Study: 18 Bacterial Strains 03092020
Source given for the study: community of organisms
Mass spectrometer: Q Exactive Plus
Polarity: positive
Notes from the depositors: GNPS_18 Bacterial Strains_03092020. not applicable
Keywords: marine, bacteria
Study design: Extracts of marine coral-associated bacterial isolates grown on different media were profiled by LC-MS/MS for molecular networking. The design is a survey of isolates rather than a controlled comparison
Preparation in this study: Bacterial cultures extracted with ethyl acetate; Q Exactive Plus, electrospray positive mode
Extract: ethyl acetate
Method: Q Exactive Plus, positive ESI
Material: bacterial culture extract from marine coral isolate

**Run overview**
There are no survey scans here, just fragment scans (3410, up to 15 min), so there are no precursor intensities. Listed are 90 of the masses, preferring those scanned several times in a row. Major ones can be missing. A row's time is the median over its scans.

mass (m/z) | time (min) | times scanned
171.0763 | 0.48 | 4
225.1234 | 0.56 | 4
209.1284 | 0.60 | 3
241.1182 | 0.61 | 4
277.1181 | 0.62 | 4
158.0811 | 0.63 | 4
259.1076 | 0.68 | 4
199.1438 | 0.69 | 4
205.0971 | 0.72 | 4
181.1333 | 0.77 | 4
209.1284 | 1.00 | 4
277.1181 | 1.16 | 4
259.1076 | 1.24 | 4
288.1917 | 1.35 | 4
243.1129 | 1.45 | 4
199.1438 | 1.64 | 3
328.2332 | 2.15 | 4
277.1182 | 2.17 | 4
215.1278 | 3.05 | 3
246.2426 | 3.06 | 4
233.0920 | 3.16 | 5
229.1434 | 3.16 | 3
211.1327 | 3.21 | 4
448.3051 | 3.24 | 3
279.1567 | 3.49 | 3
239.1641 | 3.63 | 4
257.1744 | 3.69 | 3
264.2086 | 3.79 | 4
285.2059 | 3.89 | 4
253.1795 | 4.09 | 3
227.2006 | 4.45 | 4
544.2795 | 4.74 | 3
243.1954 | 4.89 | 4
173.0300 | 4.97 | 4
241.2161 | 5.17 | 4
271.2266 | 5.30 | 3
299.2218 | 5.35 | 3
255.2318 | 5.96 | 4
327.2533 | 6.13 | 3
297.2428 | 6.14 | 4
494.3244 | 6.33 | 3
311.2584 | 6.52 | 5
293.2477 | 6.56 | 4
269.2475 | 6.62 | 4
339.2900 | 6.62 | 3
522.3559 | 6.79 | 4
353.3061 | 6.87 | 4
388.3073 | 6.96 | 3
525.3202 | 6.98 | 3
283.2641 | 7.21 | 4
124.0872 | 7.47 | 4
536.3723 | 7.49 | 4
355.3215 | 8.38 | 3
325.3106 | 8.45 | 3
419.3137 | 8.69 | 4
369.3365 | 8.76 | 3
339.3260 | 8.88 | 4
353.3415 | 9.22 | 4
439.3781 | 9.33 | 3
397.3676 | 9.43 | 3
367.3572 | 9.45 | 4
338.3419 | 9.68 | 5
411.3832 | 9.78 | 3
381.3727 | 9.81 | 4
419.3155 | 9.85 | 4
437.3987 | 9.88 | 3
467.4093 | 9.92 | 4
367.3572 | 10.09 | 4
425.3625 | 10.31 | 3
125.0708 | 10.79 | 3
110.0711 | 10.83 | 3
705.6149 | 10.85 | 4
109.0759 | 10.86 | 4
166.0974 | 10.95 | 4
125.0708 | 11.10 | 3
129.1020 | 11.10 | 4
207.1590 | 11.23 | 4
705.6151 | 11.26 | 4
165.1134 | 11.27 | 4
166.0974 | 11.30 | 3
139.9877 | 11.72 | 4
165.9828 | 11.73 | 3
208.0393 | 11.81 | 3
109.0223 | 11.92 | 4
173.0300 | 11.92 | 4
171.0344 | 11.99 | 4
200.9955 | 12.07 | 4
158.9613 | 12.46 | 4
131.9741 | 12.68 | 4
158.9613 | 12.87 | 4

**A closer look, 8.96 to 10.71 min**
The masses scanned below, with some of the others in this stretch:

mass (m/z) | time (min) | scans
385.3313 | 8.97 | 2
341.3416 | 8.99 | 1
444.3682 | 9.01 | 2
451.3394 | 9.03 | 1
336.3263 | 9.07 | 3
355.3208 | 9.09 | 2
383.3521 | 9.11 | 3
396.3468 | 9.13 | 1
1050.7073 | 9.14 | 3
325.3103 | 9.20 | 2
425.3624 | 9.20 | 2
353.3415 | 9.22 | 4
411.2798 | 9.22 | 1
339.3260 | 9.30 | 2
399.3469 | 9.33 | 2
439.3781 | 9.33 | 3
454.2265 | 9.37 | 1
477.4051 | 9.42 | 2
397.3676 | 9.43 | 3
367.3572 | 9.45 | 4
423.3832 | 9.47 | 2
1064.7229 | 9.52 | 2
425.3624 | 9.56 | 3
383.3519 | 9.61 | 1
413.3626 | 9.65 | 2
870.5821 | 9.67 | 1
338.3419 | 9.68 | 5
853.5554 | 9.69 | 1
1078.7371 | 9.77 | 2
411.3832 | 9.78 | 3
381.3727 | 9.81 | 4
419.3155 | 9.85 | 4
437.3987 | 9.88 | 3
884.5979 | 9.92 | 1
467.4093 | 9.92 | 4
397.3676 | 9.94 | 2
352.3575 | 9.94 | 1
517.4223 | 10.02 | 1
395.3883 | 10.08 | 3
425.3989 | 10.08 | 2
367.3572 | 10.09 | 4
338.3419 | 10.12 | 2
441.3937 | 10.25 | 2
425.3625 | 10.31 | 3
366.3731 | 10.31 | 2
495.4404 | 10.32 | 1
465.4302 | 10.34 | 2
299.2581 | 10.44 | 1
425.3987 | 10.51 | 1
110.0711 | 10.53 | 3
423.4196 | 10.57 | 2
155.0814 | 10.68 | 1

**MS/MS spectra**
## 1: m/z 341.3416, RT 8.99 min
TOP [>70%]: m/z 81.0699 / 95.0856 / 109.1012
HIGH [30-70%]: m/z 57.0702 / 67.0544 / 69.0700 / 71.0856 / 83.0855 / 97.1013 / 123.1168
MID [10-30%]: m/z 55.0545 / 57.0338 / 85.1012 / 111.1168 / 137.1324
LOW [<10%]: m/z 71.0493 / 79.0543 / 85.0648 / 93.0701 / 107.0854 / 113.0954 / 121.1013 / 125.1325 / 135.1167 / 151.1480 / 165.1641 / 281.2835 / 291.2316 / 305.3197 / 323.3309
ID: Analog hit: FA 22:1 | [M+H]+ | delta +2.0157 | +H2. Likely C22H44O2, observed as [M+H]+. Suggests two more hydrogens (a reduced form). Treat the relationship as a lead only.
Peak formulas, by exact mass:
323.3309 C22H43O+ loss of H2O
305.3197 C22H41+ loss of 2 H2O
165.1641 C12H21+
151.1480 C11H19+
137.1324 C10H17+
135.1167 C10H15+
125.1325 C9H17+
123.1168 C9H15+
113.0954 C7H13O+
111.1168 C8H15+
109.1012 C8H13+
107.0854 C8H11+
97.1013 C7H13+
95.0856 C7H11+
93.0701 C7H9+
85.1012 C6H13+
85.0648 C5H9O+
83.0855 C6H11+
81.0699 C6H9+
79.0543 C6H7+
71.0856 C5H11+
71.0493 C4H7O+
69.0700 C5H9+
67.0544 C5H7+
57.0702 C4H9+
57.0338 C3H5O+
55.0545 C4H7+

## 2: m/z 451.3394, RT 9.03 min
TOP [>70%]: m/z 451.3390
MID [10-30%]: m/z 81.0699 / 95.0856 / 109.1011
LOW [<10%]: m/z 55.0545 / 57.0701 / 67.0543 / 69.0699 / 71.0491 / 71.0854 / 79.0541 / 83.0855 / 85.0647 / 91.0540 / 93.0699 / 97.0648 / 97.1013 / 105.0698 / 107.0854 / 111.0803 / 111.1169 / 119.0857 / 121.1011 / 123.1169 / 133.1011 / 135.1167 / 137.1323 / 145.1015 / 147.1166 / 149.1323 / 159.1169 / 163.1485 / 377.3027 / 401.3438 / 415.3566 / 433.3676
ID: Composition C25H48NaO5+; not identified further. Another ion of the same compound would help confirm this. Confidence 0.93.
Peak formulas, by exact mass:
451.3390 C25H48NaO5+ precursor
377.3027 C22H42NaO3+ loss of C3H6O2
163.1485 C12H19+
159.1169 C12H15+
149.1323 C11H17+
147.1166 C11H15+
145.1015 C11H13+
137.1323 C10H17+
135.1167 C10H15+
133.1011 C10H13+
123.1169 C9H15+
119.0857 C9H11+
111.1169 C8H15+
111.0803 C7H11O+
109.1011 C8H13+
107.0854 C8H11+
105.0698 C8H9+
97.1013 C7H13+
97.0648 C6H9O+
95.0856 C7H11+
93.0699 C7H9+
91.0540 C7H7+
85.0647 C5H9O+
83.0855 C6H11+
81.0699 C6H9+
79.0541 C6H7+
71.0854 C5H11+
71.0491 C4H7O+
69.0699 C5H9+
67.0543 C5H7+
57.0701 C4H9+
55.0545 C4H7+

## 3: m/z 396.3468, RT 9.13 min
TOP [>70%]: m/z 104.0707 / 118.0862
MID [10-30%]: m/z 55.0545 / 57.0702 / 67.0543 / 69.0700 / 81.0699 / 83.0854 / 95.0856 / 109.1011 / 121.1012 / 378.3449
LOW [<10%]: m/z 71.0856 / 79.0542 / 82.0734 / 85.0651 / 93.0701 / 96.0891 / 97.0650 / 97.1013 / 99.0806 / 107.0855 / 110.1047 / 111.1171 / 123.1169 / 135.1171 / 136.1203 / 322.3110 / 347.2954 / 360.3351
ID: Likely formula C24H45NO3 ([M+H]+, ion C24H46NO3+). Confidence 0.96. Class: Carboxylic acids and derivatives.
Peak formulas, by exact mass:
322.3110 C21H40NO+ loss of C3H6O2
135.1171 C10H15+
123.1169 C9H15+
118.0862 C5H12NO2+
111.1171 C8H15+
109.1011 C8H13+
107.0855 C8H11+
104.0707 C4H10NO2+
97.1013 C7H13+
95.0856 C7H11+
93.0701 C7H9+
83.0854 C6H11+
81.0699 C6H9+
79.0542 C6H7+
71.0856 C5H11+
69.0700 C5H9+
67.0543 C5H7+
57.0702 C4H9+
55.0545 C4H7+

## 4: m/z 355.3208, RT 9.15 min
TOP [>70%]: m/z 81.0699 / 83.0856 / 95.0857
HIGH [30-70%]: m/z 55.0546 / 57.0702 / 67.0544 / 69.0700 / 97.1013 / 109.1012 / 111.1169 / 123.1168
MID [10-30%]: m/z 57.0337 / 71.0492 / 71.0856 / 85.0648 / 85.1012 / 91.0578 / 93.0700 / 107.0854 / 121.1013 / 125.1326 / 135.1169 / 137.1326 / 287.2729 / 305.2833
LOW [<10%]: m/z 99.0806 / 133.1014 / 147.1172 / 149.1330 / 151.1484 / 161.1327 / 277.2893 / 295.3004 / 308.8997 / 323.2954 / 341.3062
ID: Likely formula C22H42O3 ([M+H]+, ion C22H43O3+). Confidence 0.88.
Peak formulas, by exact mass:
341.3062 C21H41O3+ loss of CH2
323.2954 C21H39O2+ loss of CH4O
305.2833 C21H37O+
295.3004 C20H39O+ loss of C2H4O2
287.2729 C21H35+
277.2893 C20H37+ loss of C2H6O3
161.1327 C12H17+
151.1484 C11H19+
149.1330 C11H17+
147.1172 C11H15+
137.1326 C10H17+
135.1169 C10H15+
133.1014 C10H13+
125.1326 C9H17+
123.1168 C9H15+
111.1169 C8H15+
109.1012 C8H13+
107.0854 C8H11+
99.0806 C6H11O+
97.1013 C7H13+
95.0857 C7H11+
93.0700 C7H9+
85.1012 C6H13+
85.0648 C5H9O+
83.0856 C6H11+
81.0699 C6H9+
71.0856 C5H11+
71.0492 C4H7O+
69.0700 C5H9+
67.0544 C5H7+
57.0702 C4H9+
57.0337 C3H5O+
55.0546 C4H7+

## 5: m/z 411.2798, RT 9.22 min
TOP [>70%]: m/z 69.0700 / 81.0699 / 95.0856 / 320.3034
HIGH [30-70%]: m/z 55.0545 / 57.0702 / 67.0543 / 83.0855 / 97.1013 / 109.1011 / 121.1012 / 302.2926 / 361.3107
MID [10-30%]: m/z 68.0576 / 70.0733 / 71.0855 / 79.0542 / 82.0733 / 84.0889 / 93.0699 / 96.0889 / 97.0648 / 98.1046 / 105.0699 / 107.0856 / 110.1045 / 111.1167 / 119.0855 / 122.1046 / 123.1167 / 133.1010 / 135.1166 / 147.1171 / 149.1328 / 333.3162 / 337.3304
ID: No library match. Candidate ion formulas, none certain: C29H35N2+ 0.29. Fragments with one fitting formula: 149.1328 C11H17+, 147.1171 C11H15+, 135.1166 C10H15+, 133.1010 C10H13+, 123.1167 C9H15+, 119.0855 C9H11+, 111.1167 C8H15+, 109.1011 C8H13+, 107.0856 C8H11+, 105.0699 C8H9+, 97.1013 C7H13+, 95.0856 C7H11+, 93.0699 C7H9+, 83.0855 C6H11+, 81.0699 C6H9+, 79.0542 C6H7+, 71.0855 C5H11+, 69.0700 C5H9+, 67.0543 C5H7+, 57.0702 C4H9+, 55.0545 C4H7+.

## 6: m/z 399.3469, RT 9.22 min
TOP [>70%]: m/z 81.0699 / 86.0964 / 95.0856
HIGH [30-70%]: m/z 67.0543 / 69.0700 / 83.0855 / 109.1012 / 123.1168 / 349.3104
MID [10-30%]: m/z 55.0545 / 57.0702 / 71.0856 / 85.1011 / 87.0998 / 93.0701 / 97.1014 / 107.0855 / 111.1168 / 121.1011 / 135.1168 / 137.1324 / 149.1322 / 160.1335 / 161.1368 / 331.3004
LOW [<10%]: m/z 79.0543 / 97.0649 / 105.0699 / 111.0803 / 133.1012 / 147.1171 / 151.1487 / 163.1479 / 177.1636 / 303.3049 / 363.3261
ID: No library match. No confident formula. Fragments with one fitting formula: 163.1479 C12H19+, 160.1335 C8H18NO2+, 151.1487 C11H19+, 149.1322 C11H17+, 147.1171 C11H15+, 137.1324 C10H17+, 135.1168 C10H15+, 133.1012 C10H13+, 123.1168 C9H15+, 111.1168 C8H15+, 109.1012 C8H13+, 107.0855 C8H11+, 105.0699 C8H9+, 97.1014 C7H13+, 95.0856 C7H11+, 93.0701 C7H9+, 86.0964 C5H12N+, 85.1011 C6H13+, 83.0855 C6H11+, 81.0699 C6H9+, 79.0543 C6H7+, 71.0856 C5H11+, 69.0700 C5H9+, 67.0543 C5H7+, 57.0702 C4H9+, 55.0545 C4H7+. Often a marker: 86.0964 (leucine or isoleucine immonium); isomers are possible.

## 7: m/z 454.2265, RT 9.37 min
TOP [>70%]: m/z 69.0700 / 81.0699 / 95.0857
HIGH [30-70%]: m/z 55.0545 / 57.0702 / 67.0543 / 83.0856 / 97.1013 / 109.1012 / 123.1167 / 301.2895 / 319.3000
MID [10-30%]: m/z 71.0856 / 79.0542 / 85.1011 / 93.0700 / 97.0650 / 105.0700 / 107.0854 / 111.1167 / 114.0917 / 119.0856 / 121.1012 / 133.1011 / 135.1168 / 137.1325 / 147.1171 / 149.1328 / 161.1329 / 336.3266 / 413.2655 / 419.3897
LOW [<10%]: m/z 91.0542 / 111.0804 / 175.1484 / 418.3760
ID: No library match. Candidate ion formulas, none certain: C23H36NO6S+ 0.27. Fragments with one fitting formula: 161.1329 C12H17+, 149.1328 C11H17+, 147.1171 C11H15+, 137.1325 C10H17+, 135.1168 C10H15+, 133.1011 C10H13+, 123.1167 C9H15+, 119.0856 C9H11+, 114.0917 C6H12NO+, 111.1167 C8H15+, 109.1012 C8H13+, 107.0854 C8H11+, 105.0700 C8H9+, 97.1013 C7H13+, 97.0650 C6H9O+, 95.0857 C7H11+, 93.0700 C7H9+, 91.0542 C7H7+, 85.1011 C6H13+, 83.0856 C6H11+, 81.0699 C6H9+, 79.0542 C6H7+, 71.0856 C5H11+, 69.0700 C5H9+, 67.0543 C5H7+, 57.0702 C4H9+, 55.0545 C4H7+.

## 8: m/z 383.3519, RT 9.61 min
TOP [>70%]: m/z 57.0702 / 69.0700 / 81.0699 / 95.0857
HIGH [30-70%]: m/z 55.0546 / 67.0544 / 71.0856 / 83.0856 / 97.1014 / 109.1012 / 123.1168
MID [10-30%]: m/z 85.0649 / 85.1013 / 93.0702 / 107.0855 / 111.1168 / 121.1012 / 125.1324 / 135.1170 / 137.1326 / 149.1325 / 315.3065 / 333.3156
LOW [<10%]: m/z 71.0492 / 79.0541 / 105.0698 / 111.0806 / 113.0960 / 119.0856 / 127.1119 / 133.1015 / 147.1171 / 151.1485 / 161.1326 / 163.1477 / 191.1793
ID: Tentatively the lipid FA 24:1;O (C24H46O3, [M+H]+). Confidence 0.58.
Peak formulas, by exact mass:
333.3156 C23H41O+
315.3065 C23H39+
191.1793 C14H23+
163.1477 C12H19+
161.1326 C12H17+
151.1485 C11H19+
149.1325 C11H17+
147.1171 C11H15+
137.1326 C10H17+
135.1170 C10H15+
133.1015 C10H13+
127.1119 C8H15O+
125.1324 C9H17+
123.1168 C9H15+
119.0856 C9H11+
113.0960 C7H13O+
111.1168 C8H15+
111.0806 C7H11O+
109.1012 C8H13+
107.0855 C8H11+
105.0698 C8H9+
97.1014 C7H13+
95.0857 C7H11+
93.0702 C7H9+
85.1013 C6H13+
85.0649 C5H9O+
83.0856 C6H11+
81.0699 C6H9+
79.0541 C6H7+
71.0856 C5H11+
71.0492 C4H7O+
69.0700 C5H9+
67.0544 C5H7+
57.0702 C4H9+
55.0546 C4H7+

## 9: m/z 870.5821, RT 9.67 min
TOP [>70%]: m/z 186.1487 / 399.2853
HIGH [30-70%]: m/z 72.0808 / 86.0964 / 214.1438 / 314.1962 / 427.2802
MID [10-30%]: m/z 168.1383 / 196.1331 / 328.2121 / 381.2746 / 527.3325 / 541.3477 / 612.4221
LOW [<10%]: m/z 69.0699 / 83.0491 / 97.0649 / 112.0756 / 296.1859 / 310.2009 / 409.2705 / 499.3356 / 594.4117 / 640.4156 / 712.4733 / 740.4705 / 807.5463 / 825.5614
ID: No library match. No confident formula. Fragments with one fitting formula: 86.0964 C5H12N+, 72.0808 C4H10N+.

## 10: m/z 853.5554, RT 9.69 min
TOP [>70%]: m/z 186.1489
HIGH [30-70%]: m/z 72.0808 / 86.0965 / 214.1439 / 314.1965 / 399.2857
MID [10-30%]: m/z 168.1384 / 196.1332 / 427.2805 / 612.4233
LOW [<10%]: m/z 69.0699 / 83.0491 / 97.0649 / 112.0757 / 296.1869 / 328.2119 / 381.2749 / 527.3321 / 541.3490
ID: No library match. No confident formula. Fragments with one fitting formula: 86.0965 C5H12N+, 72.0808 C4H10N+. Often a marker: 86.0965 (leucine or isoleucine immonium); isomers are possible.

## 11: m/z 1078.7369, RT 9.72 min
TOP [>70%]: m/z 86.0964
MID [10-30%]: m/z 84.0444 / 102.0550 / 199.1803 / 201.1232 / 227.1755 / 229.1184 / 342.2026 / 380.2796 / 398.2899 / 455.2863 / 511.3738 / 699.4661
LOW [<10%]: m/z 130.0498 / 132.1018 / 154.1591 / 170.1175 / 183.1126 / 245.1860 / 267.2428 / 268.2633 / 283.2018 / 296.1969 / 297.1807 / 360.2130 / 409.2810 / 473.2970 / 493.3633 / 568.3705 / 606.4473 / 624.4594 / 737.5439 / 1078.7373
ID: Tentatively pumilacidin C, CCC(C)C1NC(=O)C(CC(C)C)NC(=O)C(CC(=O)O)NC(=O)C(CC(C)C)NC(=O)C(CC(C)C)NC(=O)C(CC(C)C)NC(=O)C(CCC(=O)O)NC(=O)CC(CCCCCCCCCCCC(C)C)OC1=O or a related isomer (C56H99N7O13, [M+H]+). Confidence 0.51. Class: Peptidomimetics.
Peak formulas, by exact mass:
1078.7373 C56H100N7O13+ precursor
296.1969 C15H26N3O3+
283.2018 C15H27N2O3+
268.2633 C17H34NO+
245.1860 C12H25N2O3+
227.1755 C12H23N2O2+
201.1232 C9H17N2O3+
199.1803 C11H23N2O+
183.1126 C9H15N2O2+
170.1175 C9H16NO2+
154.1591 C10H20N+
130.0498 C5H8NO3+
102.0550 C4H8NO2+
86.0964 C5H12N+
84.0444 C4H6NO+
Possible structures for C56H99N7O13 [M+H]+ (probability):
pumilacidin C, CCC(C)C1NC(=O)C(CC(C)C)NC(=O)C(CC(=O)O)NC(=O)C(CC(C)C)NC(=O)C(CC(C)C)NC(=O)C(CC(C)C)NC(=O)C(CCC(=O)O)NC(=O)CC(CCCCCCCCCCCC(C)C)OC1=O: 0.29
something else: 0.71

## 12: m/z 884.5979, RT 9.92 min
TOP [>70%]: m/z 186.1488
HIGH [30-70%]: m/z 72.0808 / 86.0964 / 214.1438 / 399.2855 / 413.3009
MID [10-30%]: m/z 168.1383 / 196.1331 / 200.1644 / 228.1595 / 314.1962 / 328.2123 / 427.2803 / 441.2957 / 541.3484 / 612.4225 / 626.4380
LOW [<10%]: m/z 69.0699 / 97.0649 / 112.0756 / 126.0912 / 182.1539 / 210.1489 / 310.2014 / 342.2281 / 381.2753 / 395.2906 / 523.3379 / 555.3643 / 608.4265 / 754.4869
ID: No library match. No confident formula. Fragments with one fitting formula: 86.0964 C5H12N+, 72.0808 C4H10N+. Often a marker: 86.0964 (leucine or isoleucine immonium); isomers are possible.

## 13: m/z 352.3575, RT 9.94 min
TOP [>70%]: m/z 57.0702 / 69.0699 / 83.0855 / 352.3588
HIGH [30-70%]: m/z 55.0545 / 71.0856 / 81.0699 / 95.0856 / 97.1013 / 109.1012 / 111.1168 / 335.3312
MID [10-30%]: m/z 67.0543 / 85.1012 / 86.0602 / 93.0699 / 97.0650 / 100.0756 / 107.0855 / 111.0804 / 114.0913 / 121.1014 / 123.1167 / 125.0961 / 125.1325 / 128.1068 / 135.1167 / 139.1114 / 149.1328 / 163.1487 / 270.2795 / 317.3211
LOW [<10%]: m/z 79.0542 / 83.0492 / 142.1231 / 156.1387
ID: Likely formula C23H45NO ([M+H]+, ion C23H46NO+). Confidence 0.93. Class: Fatty Acyls.
Peak formulas, by exact mass:
352.3588 C23H46NO+ precursor
335.3312 C23H43O+ loss of NH3
317.3211 C23H41+ loss of H2O + NH3
270.2795 C17H36NO+ loss of C6H10
163.1487 C12H19+
156.1387 C9H18NO+
149.1328 C11H17+
142.1231 C8H16NO+
139.1114 C9H15O+
135.1167 C10H15+
128.1068 C7H14NO+
125.1325 C9H17+
125.0961 C8H13O+
123.1167 C9H15+
114.0913 C6H12NO+
111.1168 C8H15+
111.0804 C7H11O+
109.1012 C8H13+
107.0855 C8H11+
100.0756 C5H10NO+
97.1013 C7H13+
97.0650 C6H9O+
95.0856 C7H11+
93.0699 C7H9+
86.0602 C4H8NO+
85.1012 C6H13+
83.0855 C6H11+
83.0492 C5H7O+
81.0699 C6H9+
79.0542 C6H7+
71.0856 C5H11+
69.0699 C5H9+
67.0543 C5H7+
57.0702 C4H9+
55.0545 C4H7+

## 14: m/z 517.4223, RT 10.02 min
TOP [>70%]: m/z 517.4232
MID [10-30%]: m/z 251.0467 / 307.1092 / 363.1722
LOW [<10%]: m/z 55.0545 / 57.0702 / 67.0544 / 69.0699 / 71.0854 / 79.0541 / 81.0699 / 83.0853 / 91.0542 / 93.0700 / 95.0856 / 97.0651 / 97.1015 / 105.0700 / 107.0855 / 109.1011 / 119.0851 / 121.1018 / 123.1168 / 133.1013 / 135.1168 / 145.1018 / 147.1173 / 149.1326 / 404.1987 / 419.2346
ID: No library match. No confident formula. Fragments with one fitting formula: 147.1173 C11H15+, 135.1168 C10H15+, 123.1168 C9H15+, 109.1011 C8H13+, 107.0855 C8H11+, 105.0700 C8H9+, 97.1015 C7H13+, 95.0856 C7H11+, 93.0700 C7H9+, 83.0853 C6H11+, 81.0699 C6H9+, 71.0854 C5H11+, 69.0699 C5H9+, 67.0544 C5H7+, 57.0702 C4H9+, 55.0545 C4H7+.

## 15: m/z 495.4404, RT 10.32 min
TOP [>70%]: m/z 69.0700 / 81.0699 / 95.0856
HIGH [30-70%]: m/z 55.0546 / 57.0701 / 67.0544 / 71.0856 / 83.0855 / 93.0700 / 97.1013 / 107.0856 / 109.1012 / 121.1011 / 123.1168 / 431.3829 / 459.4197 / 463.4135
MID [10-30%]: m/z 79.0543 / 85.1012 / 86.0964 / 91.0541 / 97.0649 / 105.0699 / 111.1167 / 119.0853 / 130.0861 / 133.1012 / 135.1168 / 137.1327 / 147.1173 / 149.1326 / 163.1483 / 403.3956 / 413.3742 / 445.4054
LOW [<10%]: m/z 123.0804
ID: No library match. No confident formula. Losses from the precursor: CH4O to 463.4135, 2 H2O to 459.4197. Fragments with one fitting formula: 163.1483 C12H19+, 149.1326 C11H17+, 147.1173 C11H15+, 137.1327 C10H17+, 135.1168 C10H15+, 133.1012 C10H13+, 123.1168 C9H15+, 119.0853 C9H11+, 111.1167 C8H15+, 109.1012 C8H13+, 107.0856 C8H11+, 105.0699 C8H9+, 97.1013 C7H13+, 95.0856 C7H11+, 93.0700 C7H9+, 91.0541 C7H7+, 86.0964 C5H12N+, 85.1012 C6H13+, 83.0855 C6H11+, 81.0699 C6H9+, 79.0543 C6H7+, 71.0856 C5H11+, 69.0700 C5H9+, 67.0544 C5H7+, 57.0701 C4H9+, 55.0546 C4H7+.

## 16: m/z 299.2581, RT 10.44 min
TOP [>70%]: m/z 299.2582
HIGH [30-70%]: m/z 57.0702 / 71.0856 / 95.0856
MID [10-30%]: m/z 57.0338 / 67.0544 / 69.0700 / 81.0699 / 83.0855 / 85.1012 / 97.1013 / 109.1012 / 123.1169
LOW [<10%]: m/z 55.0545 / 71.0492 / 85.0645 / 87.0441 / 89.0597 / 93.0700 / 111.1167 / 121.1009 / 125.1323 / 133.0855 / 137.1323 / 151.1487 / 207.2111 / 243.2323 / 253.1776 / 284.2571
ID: Composition C18H35O3+; not identified further. Confidence 1.00. Class: Glycerolipids.
Peak formulas, by exact mass:
299.2582 C18H35O3+ precursor
243.2323 C15H31O2+ loss of C3H4O
151.1487 C11H19+
137.1323 C10H17+
125.1323 C9H17+
123.1169 C9H15+
111.1167 C8H15+
109.1012 C8H13+
97.1013 C7H13+
95.0856 C7H11+
93.0700 C7H9+
85.1012 C6H13+
85.0645 C5H9O+
83.0855 C6H11+
81.0699 C6H9+
71.0856 C5H11+
69.0700 C5H9+
67.0544 C5H7+
57.0702 C4H9+
57.0338 C3H5O+
55.0545 C4H7+

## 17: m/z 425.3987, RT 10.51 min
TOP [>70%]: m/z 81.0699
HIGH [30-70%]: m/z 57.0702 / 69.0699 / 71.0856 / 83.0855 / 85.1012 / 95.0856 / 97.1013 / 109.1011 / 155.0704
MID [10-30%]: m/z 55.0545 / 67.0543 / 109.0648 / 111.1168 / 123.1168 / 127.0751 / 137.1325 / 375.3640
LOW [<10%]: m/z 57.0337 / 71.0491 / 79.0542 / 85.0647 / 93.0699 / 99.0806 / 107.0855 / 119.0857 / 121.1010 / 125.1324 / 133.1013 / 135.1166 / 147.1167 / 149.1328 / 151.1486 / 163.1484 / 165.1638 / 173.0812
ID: Likely formula C27H52O3 ([M+H]+, ion C27H53O3+). Confidence 0.80.
Peak formulas, by exact mass:
375.3640 C26H47O+
151.1486 C11H19+
149.1328 C11H17+
137.1325 C10H17+
135.1166 C10H15+
133.1013 C10H13+
127.0751 C7H11O2+
125.1324 C9H17+
123.1168 C9H15+
119.0857 C9H11+
111.1168 C8H15+
109.1011 C8H13+
109.0648 C7H9O+
107.0855 C8H11+
99.0806 C6H11O+
97.1013 C7H13+
95.0856 C7H11+
93.0699 C7H9+
85.1012 C6H13+
85.0647 C5H9O+
83.0855 C6H11+
81.0699 C6H9+
79.0542 C6H7+
71.0856 C5H11+
71.0491 C4H7O+
69.0699 C5H9+
67.0543 C5H7+
57.0702 C4H9+
57.0337 C3H5O+
55.0545 C4H7+

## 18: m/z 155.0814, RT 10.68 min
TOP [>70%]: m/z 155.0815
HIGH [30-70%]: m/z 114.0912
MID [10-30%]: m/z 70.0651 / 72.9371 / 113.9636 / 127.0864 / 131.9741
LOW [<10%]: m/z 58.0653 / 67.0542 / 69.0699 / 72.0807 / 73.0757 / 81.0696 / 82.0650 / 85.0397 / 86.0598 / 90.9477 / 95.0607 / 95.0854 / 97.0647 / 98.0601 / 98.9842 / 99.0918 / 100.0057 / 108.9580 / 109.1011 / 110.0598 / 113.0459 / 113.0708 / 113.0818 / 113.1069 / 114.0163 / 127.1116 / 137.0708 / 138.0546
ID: Composition C7H11N2O2+; not identified further.

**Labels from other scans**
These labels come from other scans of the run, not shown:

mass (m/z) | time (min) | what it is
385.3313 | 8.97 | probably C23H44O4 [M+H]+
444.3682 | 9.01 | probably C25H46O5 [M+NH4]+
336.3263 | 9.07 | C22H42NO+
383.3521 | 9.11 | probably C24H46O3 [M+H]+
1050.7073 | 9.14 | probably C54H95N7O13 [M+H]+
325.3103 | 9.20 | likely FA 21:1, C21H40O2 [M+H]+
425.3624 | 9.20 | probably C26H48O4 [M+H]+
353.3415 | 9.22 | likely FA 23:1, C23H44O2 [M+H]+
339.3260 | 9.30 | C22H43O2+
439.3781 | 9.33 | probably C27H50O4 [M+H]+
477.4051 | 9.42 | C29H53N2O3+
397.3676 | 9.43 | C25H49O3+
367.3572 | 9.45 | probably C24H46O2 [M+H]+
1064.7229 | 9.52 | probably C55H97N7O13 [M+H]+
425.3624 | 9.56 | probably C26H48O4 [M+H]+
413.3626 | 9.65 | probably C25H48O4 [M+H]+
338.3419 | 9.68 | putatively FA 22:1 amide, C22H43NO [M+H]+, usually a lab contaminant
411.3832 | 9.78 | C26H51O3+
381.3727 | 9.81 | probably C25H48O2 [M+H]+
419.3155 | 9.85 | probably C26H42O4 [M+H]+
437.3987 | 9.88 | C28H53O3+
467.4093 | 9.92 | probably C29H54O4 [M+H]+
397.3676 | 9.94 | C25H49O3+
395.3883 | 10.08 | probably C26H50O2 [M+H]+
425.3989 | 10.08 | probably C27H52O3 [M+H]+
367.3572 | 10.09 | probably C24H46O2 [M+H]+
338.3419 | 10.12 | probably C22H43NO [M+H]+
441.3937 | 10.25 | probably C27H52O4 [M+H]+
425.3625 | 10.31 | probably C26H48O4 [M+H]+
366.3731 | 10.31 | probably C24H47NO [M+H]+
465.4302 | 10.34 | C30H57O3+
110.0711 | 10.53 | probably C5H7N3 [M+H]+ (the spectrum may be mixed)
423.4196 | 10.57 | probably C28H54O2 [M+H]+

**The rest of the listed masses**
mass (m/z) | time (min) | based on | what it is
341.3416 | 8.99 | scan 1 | probably C22H44O2 [M+H]+
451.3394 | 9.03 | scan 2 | probably C25H48NaO5+
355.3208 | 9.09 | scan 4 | probably C22H42O3 [M+H]+
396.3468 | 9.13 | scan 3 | probably C24H45NO3 [M+H]+
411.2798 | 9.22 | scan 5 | no label
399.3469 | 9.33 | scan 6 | no label
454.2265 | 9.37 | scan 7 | no label
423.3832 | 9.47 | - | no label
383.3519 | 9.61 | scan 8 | tentatively FA 24:1;O, C24H46O3 [M+H]+
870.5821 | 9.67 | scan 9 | no label
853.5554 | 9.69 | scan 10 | no label
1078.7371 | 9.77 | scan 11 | tentatively pumilacidin C or an isomer, C56H99N7O13 [M+H]+
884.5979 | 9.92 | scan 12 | no label
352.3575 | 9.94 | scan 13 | probably C23H45NO [M+H]+
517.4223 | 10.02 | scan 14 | no label
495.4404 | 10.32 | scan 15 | no label
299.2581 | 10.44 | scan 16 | C18H35O3+
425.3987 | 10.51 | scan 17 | probably C27H52O3 [M+H]+
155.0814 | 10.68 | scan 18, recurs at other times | probably C7H11N2O2+ (perhaps background, or a peak's tail)